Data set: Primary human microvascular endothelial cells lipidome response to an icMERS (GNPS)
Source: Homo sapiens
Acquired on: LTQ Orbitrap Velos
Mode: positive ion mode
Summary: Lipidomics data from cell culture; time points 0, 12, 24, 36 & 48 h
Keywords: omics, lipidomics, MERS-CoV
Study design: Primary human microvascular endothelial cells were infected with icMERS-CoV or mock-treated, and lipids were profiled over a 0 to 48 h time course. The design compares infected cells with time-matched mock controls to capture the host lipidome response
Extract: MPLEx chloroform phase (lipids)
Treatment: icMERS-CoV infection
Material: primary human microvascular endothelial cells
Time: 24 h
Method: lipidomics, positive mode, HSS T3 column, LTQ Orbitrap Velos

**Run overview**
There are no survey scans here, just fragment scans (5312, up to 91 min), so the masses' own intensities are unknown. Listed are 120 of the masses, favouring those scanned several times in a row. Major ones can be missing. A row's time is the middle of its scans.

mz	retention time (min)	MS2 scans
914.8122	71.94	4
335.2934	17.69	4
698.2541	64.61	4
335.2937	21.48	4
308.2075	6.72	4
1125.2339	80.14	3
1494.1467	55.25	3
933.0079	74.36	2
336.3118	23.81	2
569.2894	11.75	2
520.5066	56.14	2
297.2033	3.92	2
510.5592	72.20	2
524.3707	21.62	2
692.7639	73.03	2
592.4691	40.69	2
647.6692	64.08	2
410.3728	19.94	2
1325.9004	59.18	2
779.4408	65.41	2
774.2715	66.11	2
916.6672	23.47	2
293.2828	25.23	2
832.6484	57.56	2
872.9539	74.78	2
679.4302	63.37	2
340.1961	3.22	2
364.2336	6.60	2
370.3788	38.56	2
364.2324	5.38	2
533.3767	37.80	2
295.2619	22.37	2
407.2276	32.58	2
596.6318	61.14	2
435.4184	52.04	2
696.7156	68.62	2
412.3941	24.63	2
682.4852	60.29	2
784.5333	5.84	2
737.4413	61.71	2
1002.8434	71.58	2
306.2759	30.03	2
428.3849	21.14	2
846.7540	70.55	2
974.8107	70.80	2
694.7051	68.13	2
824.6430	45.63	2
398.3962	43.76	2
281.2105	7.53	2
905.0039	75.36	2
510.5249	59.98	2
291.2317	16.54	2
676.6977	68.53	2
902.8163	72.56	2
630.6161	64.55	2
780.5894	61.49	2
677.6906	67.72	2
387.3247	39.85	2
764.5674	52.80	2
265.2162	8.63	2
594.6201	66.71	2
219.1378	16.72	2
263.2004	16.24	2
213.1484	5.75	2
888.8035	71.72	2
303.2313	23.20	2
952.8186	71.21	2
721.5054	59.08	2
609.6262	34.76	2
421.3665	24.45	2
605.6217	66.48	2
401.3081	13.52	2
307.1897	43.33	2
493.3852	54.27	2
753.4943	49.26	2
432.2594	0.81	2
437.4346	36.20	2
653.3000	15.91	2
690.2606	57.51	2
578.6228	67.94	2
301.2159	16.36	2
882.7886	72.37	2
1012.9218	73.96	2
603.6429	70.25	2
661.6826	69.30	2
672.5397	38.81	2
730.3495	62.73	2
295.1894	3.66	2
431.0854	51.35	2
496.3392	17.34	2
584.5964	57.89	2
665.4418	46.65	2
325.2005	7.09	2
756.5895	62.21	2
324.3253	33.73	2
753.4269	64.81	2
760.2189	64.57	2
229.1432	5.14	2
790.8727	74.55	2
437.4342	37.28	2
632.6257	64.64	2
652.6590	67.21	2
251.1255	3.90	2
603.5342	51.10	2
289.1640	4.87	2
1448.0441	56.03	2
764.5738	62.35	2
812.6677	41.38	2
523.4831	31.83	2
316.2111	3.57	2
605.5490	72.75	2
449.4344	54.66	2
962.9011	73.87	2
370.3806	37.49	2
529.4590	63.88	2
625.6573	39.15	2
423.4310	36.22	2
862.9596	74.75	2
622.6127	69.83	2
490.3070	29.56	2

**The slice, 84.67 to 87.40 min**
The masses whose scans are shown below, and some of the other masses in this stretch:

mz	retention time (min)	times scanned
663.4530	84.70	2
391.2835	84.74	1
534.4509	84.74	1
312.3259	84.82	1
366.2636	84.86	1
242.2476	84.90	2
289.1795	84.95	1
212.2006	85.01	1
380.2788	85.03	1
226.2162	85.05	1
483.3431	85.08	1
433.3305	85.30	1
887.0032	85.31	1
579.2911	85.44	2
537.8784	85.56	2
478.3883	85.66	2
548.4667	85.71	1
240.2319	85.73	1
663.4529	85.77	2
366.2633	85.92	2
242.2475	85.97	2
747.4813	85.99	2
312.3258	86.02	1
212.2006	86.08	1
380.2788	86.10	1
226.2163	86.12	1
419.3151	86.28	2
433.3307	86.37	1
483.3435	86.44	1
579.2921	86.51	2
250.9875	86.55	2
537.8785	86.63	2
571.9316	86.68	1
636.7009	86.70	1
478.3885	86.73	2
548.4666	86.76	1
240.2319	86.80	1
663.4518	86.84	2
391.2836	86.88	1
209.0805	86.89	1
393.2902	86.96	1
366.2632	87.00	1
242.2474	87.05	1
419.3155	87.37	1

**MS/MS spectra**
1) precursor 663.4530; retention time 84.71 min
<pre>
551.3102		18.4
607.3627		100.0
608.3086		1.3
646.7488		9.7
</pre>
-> Ion formula C42H64O4P+; adduct and structure open. This scan alone may not settle the call. Much of the strong signal is not assigned to this ion.

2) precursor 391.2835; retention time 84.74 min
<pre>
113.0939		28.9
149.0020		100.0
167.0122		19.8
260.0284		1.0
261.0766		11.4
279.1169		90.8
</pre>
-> Best ion formula, uncertain: C24H39O4+. Much of the strong signal is not assigned to this ion.

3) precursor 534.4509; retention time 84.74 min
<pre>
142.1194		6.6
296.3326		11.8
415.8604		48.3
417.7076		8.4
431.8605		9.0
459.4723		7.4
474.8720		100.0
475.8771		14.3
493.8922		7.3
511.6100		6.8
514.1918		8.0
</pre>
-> Best ion formula, uncertain: C33H60NO4+. This scan alone may not settle the call.

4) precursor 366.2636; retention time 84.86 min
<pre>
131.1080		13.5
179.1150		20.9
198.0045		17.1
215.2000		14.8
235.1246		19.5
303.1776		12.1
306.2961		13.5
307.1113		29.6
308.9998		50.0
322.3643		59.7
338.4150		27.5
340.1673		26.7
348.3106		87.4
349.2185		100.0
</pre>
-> Best ion formula, uncertain: C21H36NO4+. This scan alone may not settle the call. Much of the strong signal is not assigned to this ion.

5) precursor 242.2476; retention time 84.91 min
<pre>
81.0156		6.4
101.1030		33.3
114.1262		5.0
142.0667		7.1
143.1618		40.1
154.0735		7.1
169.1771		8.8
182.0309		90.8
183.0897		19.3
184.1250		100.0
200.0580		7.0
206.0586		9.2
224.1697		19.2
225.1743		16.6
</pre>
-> Best ion formula, uncertain: C15H32NO+. Much of the strong signal is not assigned to this ion.

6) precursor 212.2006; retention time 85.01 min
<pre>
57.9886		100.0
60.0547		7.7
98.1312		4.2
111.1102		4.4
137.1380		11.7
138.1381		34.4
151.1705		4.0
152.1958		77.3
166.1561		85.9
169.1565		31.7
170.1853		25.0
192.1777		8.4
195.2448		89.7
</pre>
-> Best ion formula, uncertain: C13H26NO+. Much of the strong signal is not assigned to this ion.

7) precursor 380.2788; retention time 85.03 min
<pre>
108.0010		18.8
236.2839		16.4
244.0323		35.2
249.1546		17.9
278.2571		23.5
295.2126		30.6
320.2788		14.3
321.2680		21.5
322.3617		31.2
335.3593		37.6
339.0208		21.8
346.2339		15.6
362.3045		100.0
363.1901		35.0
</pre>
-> Best ion formula, uncertain: C22H38NO4+. Much of the strong signal is not assigned to this ion.

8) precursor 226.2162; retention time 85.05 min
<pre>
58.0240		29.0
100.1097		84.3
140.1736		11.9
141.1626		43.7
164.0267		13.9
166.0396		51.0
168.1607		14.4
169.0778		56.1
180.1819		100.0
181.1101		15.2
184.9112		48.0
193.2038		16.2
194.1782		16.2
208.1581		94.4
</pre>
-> Best ion formula, uncertain: C14H28NO+. This ion alone may not settle the call. Much of the strong signal is not assigned to this ion.

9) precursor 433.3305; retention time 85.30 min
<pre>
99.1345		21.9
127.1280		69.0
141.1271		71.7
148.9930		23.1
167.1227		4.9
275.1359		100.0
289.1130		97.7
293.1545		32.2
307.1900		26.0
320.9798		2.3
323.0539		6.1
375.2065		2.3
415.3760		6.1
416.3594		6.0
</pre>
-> Best ion formula, uncertain: C27H45O4+. This scan alone may not settle the call. Much of the strong signal is not assigned to this ion.

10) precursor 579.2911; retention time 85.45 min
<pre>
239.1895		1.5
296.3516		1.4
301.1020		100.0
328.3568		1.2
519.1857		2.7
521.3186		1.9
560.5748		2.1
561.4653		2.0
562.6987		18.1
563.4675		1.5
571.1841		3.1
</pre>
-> Best ion formula, uncertain: C32H44NaO8+. Estimated probability 0.74.
Assigned peaks: 301.1020: C24H13+

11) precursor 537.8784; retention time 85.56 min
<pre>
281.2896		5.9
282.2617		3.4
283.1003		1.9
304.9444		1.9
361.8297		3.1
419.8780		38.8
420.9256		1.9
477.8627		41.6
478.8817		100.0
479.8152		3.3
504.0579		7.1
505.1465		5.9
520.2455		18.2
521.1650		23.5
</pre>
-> Likely inorganic or metal-containing ion. This scan alone may not settle the call. Estimated probability 0.78.

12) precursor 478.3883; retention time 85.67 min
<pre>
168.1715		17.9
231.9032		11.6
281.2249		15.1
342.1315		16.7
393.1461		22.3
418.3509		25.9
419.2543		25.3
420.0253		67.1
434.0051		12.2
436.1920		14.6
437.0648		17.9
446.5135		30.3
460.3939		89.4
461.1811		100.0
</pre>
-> Best ion formula, uncertain: C29H52NO4+. This scan alone may not settle the call. Much of the strong signal is not assigned to this ion.

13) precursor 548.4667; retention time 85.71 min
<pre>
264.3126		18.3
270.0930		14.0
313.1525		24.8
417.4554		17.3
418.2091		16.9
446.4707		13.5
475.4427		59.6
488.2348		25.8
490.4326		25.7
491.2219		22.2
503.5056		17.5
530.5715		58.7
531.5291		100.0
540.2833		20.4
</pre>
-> Best ion formula, uncertain: C34H62NO4+. This scan alone may not settle the call. Much of the strong signal is not assigned to this ion.

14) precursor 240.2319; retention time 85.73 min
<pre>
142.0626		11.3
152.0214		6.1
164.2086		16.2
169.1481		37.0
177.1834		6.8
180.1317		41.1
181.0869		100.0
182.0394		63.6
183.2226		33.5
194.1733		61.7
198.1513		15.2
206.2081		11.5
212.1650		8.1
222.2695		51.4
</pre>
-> Best ion formula, uncertain: C15H30NO+. This scan alone may not settle the call. Much of the strong signal is not assigned to this ion.

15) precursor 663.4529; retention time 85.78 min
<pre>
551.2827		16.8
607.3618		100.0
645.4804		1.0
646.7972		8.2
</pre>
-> Ion formula C42H64O4P+; adduct and structure open. This scan alone may not settle the call. Much of the strong signal is not assigned to this ion.

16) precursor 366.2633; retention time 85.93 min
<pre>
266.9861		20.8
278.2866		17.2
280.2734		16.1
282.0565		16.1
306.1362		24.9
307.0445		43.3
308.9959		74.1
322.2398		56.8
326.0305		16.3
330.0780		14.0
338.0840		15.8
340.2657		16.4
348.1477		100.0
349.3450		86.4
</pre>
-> Best ion formula, uncertain: C21H36NO4+. Much of the strong signal is not assigned to this ion.

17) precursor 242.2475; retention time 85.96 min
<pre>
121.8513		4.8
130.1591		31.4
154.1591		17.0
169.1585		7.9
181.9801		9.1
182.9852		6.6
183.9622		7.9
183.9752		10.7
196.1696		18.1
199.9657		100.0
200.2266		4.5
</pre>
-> Best ion formula, uncertain: C15H32NO+. This scan alone may not settle the call.

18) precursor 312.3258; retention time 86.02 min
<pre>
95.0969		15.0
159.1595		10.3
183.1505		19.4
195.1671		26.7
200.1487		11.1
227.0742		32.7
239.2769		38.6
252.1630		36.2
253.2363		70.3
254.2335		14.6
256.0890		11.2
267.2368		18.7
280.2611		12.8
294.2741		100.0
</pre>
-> Best ion formula, uncertain: C20H42NO+. Much of the strong signal is not assigned to this ion.

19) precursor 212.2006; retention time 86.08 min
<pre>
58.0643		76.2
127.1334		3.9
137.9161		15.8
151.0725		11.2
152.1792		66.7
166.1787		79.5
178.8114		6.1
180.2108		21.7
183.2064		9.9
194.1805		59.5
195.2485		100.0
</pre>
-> Best ion formula, uncertain: C13H26NO+. Much of the strong signal is not assigned to this ion.

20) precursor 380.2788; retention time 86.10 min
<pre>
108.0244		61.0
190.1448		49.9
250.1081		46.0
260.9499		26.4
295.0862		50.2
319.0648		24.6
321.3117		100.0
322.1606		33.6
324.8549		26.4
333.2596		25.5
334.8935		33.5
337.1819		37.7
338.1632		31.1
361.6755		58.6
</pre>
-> Best ion formula, uncertain: C22H38NO4+. This scan alone may not settle the call. Much of the strong signal is not assigned to this ion.

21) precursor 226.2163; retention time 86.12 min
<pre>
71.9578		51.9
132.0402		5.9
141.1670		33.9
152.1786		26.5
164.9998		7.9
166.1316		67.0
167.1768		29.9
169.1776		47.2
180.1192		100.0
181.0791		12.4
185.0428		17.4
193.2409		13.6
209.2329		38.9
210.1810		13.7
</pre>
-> Best ion formula, uncertain: C14H28NO+. This ion alone may not settle the call. Much of the strong signal is not assigned to this ion.

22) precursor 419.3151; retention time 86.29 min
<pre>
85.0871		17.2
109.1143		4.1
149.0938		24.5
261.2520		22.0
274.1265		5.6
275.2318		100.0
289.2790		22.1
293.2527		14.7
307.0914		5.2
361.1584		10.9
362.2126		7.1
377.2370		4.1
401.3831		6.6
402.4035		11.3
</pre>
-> Best ion formula, uncertain: C26H43O4+. This scan alone may not settle the call. Much of the strong signal is not assigned to this ion.

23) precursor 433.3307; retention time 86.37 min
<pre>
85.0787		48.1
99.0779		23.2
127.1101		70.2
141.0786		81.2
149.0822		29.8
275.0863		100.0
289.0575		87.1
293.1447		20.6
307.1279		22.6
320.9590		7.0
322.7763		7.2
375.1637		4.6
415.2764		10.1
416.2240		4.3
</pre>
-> Best ion formula, uncertain: C27H45O4+. This scan alone may not settle the call. Much of the strong signal is not assigned to this ion.

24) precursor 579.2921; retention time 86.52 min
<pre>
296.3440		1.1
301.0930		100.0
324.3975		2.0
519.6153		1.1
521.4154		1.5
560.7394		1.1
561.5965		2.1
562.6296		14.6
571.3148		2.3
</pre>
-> Best ion formula, uncertain: C32H44NaO8+. This scan alone may not settle the call. Estimated probability 0.72.
Assigned peaks: 301.0930: C13H17O8+

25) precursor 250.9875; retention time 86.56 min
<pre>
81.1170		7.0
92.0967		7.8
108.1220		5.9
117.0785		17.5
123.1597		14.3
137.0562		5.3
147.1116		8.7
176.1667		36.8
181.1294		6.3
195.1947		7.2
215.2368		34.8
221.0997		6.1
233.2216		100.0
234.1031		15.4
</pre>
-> Likely inorganic or metal-containing ion. This scan alone may not settle the call. Estimated probability 0.78.

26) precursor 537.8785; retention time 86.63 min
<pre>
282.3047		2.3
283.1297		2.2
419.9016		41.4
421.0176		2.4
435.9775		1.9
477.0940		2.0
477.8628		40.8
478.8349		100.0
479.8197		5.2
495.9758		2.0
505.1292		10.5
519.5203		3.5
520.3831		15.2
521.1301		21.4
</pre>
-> Likely inorganic or metal-containing ion. This scan alone may not settle the call. Estimated probability 0.78.

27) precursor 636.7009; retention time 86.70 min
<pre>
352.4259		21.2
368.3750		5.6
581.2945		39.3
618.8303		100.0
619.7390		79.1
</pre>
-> Best ion formula, uncertain: C43H90NO+.

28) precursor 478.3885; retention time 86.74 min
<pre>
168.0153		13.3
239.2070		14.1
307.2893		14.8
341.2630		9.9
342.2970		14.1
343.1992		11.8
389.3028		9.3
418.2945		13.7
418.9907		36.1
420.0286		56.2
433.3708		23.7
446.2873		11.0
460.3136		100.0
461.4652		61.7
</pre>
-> Best ion formula, uncertain: C29H52NO4+. This scan alone may not settle the call. Much of the strong signal is not assigned to this ion.

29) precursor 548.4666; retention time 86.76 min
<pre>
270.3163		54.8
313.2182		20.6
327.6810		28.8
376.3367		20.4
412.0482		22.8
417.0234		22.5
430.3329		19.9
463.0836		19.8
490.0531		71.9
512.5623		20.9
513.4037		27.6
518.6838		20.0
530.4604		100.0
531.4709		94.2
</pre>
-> Best ion formula, uncertain: C34H62NO4+.

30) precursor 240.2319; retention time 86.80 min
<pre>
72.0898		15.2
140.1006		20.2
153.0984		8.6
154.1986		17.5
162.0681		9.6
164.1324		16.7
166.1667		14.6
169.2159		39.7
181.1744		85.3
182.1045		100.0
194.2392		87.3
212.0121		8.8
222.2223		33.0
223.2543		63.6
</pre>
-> Best ion formula, uncertain: C15H30NO+. Much of the strong signal is not assigned to this ion.

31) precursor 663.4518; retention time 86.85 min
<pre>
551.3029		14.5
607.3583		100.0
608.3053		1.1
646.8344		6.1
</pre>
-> Ion formula C42H64O4P+; adduct and structure open. This scan alone may not settle the call. Much of the strong signal is not assigned to this ion.

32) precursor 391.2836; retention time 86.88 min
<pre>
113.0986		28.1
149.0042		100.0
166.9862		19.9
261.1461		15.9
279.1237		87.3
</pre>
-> Best ion formula, uncertain: C24H39O4+. Much of the strong signal is not assigned to this ion.

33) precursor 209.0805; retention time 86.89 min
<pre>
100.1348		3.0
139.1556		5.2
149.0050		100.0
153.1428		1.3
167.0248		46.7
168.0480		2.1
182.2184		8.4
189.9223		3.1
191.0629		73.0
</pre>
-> Best ion formula, uncertain: C11H13O4+. Much of the strong signal is not assigned to this ion.

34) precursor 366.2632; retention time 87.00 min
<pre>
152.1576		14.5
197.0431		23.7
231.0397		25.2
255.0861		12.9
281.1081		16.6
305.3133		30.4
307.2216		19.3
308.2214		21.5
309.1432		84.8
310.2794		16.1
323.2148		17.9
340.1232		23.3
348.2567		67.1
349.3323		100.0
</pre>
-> Best ion formula, uncertain: C21H36NO4+. Much of the strong signal is not assigned to this ion.

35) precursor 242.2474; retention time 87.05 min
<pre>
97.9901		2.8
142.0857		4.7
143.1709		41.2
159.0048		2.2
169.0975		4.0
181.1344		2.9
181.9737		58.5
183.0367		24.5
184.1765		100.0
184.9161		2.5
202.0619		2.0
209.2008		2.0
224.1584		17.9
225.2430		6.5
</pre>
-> Best ion formula, uncertain: C15H32NO+. This scan alone may not settle the call. Much of the strong signal is not assigned to this ion.

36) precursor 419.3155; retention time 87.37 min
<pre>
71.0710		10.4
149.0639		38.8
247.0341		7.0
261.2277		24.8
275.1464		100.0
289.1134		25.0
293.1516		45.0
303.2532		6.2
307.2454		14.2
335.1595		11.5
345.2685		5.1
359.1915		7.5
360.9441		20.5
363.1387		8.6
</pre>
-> Best ion formula, uncertain: C26H43O4+. This scan alone may not settle the call. Much of the strong signal is not assigned to this ion.

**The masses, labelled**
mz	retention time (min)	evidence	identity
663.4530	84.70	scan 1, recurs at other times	probably C42H64O4P+ (the spectrum may be mixed) (perhaps background, or a peak's tail)
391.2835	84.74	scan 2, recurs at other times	tentatively C24H39O4+ (the spectrum may be mixed) (perhaps background, or a peak's tail)
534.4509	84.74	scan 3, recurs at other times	tentatively C33H60NO4+ (perhaps background, or a peak's tail)
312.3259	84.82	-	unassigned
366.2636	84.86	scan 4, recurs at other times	tentatively C21H36NO4+ (the spectrum may be mixed) (perhaps background, or a peak's tail)
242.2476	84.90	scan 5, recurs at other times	tentatively C15H32NO+ (the spectrum may be mixed) (perhaps background, or a peak's tail)
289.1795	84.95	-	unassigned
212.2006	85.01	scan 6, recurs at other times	tentatively C13H26NO+ (the spectrum may be mixed) (perhaps background, or a peak's tail)
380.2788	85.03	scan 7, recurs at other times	tentatively C22H38NO4+ (the spectrum may be mixed) (perhaps background, or a peak's tail)
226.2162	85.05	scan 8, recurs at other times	tentatively C14H28NO+ (the spectrum may be mixed) (perhaps background, or a peak's tail)
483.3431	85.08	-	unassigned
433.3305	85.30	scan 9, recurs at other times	tentatively C27H45O4+ (the spectrum may be mixed) (perhaps background, or a peak's tail)
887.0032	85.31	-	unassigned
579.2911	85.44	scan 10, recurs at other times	tentatively C32H44NaO8+ (perhaps background, or a peak's tail)
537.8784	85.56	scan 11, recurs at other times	probably an inorganic or metal-containing ion (perhaps background, or a peak's tail)
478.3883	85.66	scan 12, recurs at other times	tentatively C29H52NO4+ (the spectrum may be mixed) (perhaps background, or a peak's tail)
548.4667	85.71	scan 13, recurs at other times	tentatively C34H62NO4+ (the spectrum may be mixed) (perhaps background, or a peak's tail)
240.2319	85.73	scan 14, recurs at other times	tentatively C15H30NO+ (the spectrum may be mixed) (perhaps background, or a peak's tail)
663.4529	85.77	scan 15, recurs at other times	probably C42H64O4P+ (the spectrum may be mixed) (perhaps background, or a peak's tail)
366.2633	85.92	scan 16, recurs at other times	tentatively C21H36NO4+ (the spectrum may be mixed) (perhaps background, or a peak's tail)
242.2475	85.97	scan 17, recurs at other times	tentatively C15H32NO+ (perhaps background, or a peak's tail)
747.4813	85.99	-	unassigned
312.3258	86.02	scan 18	tentatively C20H42NO+ (the spectrum may be mixed)
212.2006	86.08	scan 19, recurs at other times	tentatively C13H26NO+ (the spectrum may be mixed) (perhaps background, or a peak's tail)
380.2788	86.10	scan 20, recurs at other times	tentatively C22H38NO4+ (the spectrum may be mixed) (perhaps background, or a peak's tail)
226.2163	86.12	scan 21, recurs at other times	tentatively C14H28NO+ (the spectrum may be mixed) (perhaps background, or a peak's tail)
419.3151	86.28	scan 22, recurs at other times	tentatively C26H43O4+ (the spectrum may be mixed) (perhaps background, or a peak's tail)
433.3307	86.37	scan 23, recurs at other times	tentatively C27H45O4+ (the spectrum may be mixed) (perhaps background, or a peak's tail)
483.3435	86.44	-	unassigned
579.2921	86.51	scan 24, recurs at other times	tentatively C32H44NaO8+ (perhaps background, or a peak's tail)
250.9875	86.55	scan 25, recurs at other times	probably an inorganic or metal-containing ion (perhaps background, or a peak's tail)
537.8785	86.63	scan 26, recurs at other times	probably an inorganic or metal-containing ion (perhaps background, or a peak's tail)
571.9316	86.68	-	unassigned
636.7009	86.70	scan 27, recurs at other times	tentatively C43H90NO+ (perhaps background, or a peak's tail)
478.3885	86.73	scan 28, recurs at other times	tentatively C29H52NO4+ (the spectrum may be mixed) (perhaps background, or a peak's tail)
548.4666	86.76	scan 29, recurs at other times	tentatively C34H62NO4+ (perhaps background, or a peak's tail)
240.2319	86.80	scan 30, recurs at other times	tentatively C15H30NO+ (the spectrum may be mixed) (perhaps background, or a peak's tail)
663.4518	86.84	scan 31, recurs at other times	probably C42H64O4P+ (the spectrum may be mixed) (perhaps background, or a peak's tail)
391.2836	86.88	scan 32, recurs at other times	tentatively C24H39O4+ (the spectrum may be mixed) (perhaps background, or a peak's tail)
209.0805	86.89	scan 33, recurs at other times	tentatively C11H13O4+ (the spectrum may be mixed) (perhaps background, or a peak's tail)
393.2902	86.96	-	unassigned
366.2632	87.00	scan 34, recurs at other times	tentatively C21H36NO4+ (the spectrum may be mixed) (perhaps background, or a peak's tail)
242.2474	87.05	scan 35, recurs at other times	tentatively C15H32NO+ (the spectrum may be mixed) (perhaps background, or a peak's tail)
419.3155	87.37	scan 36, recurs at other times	tentatively C26H43O4+ (the spectrum may be mixed) (perhaps background, or a peak's tail)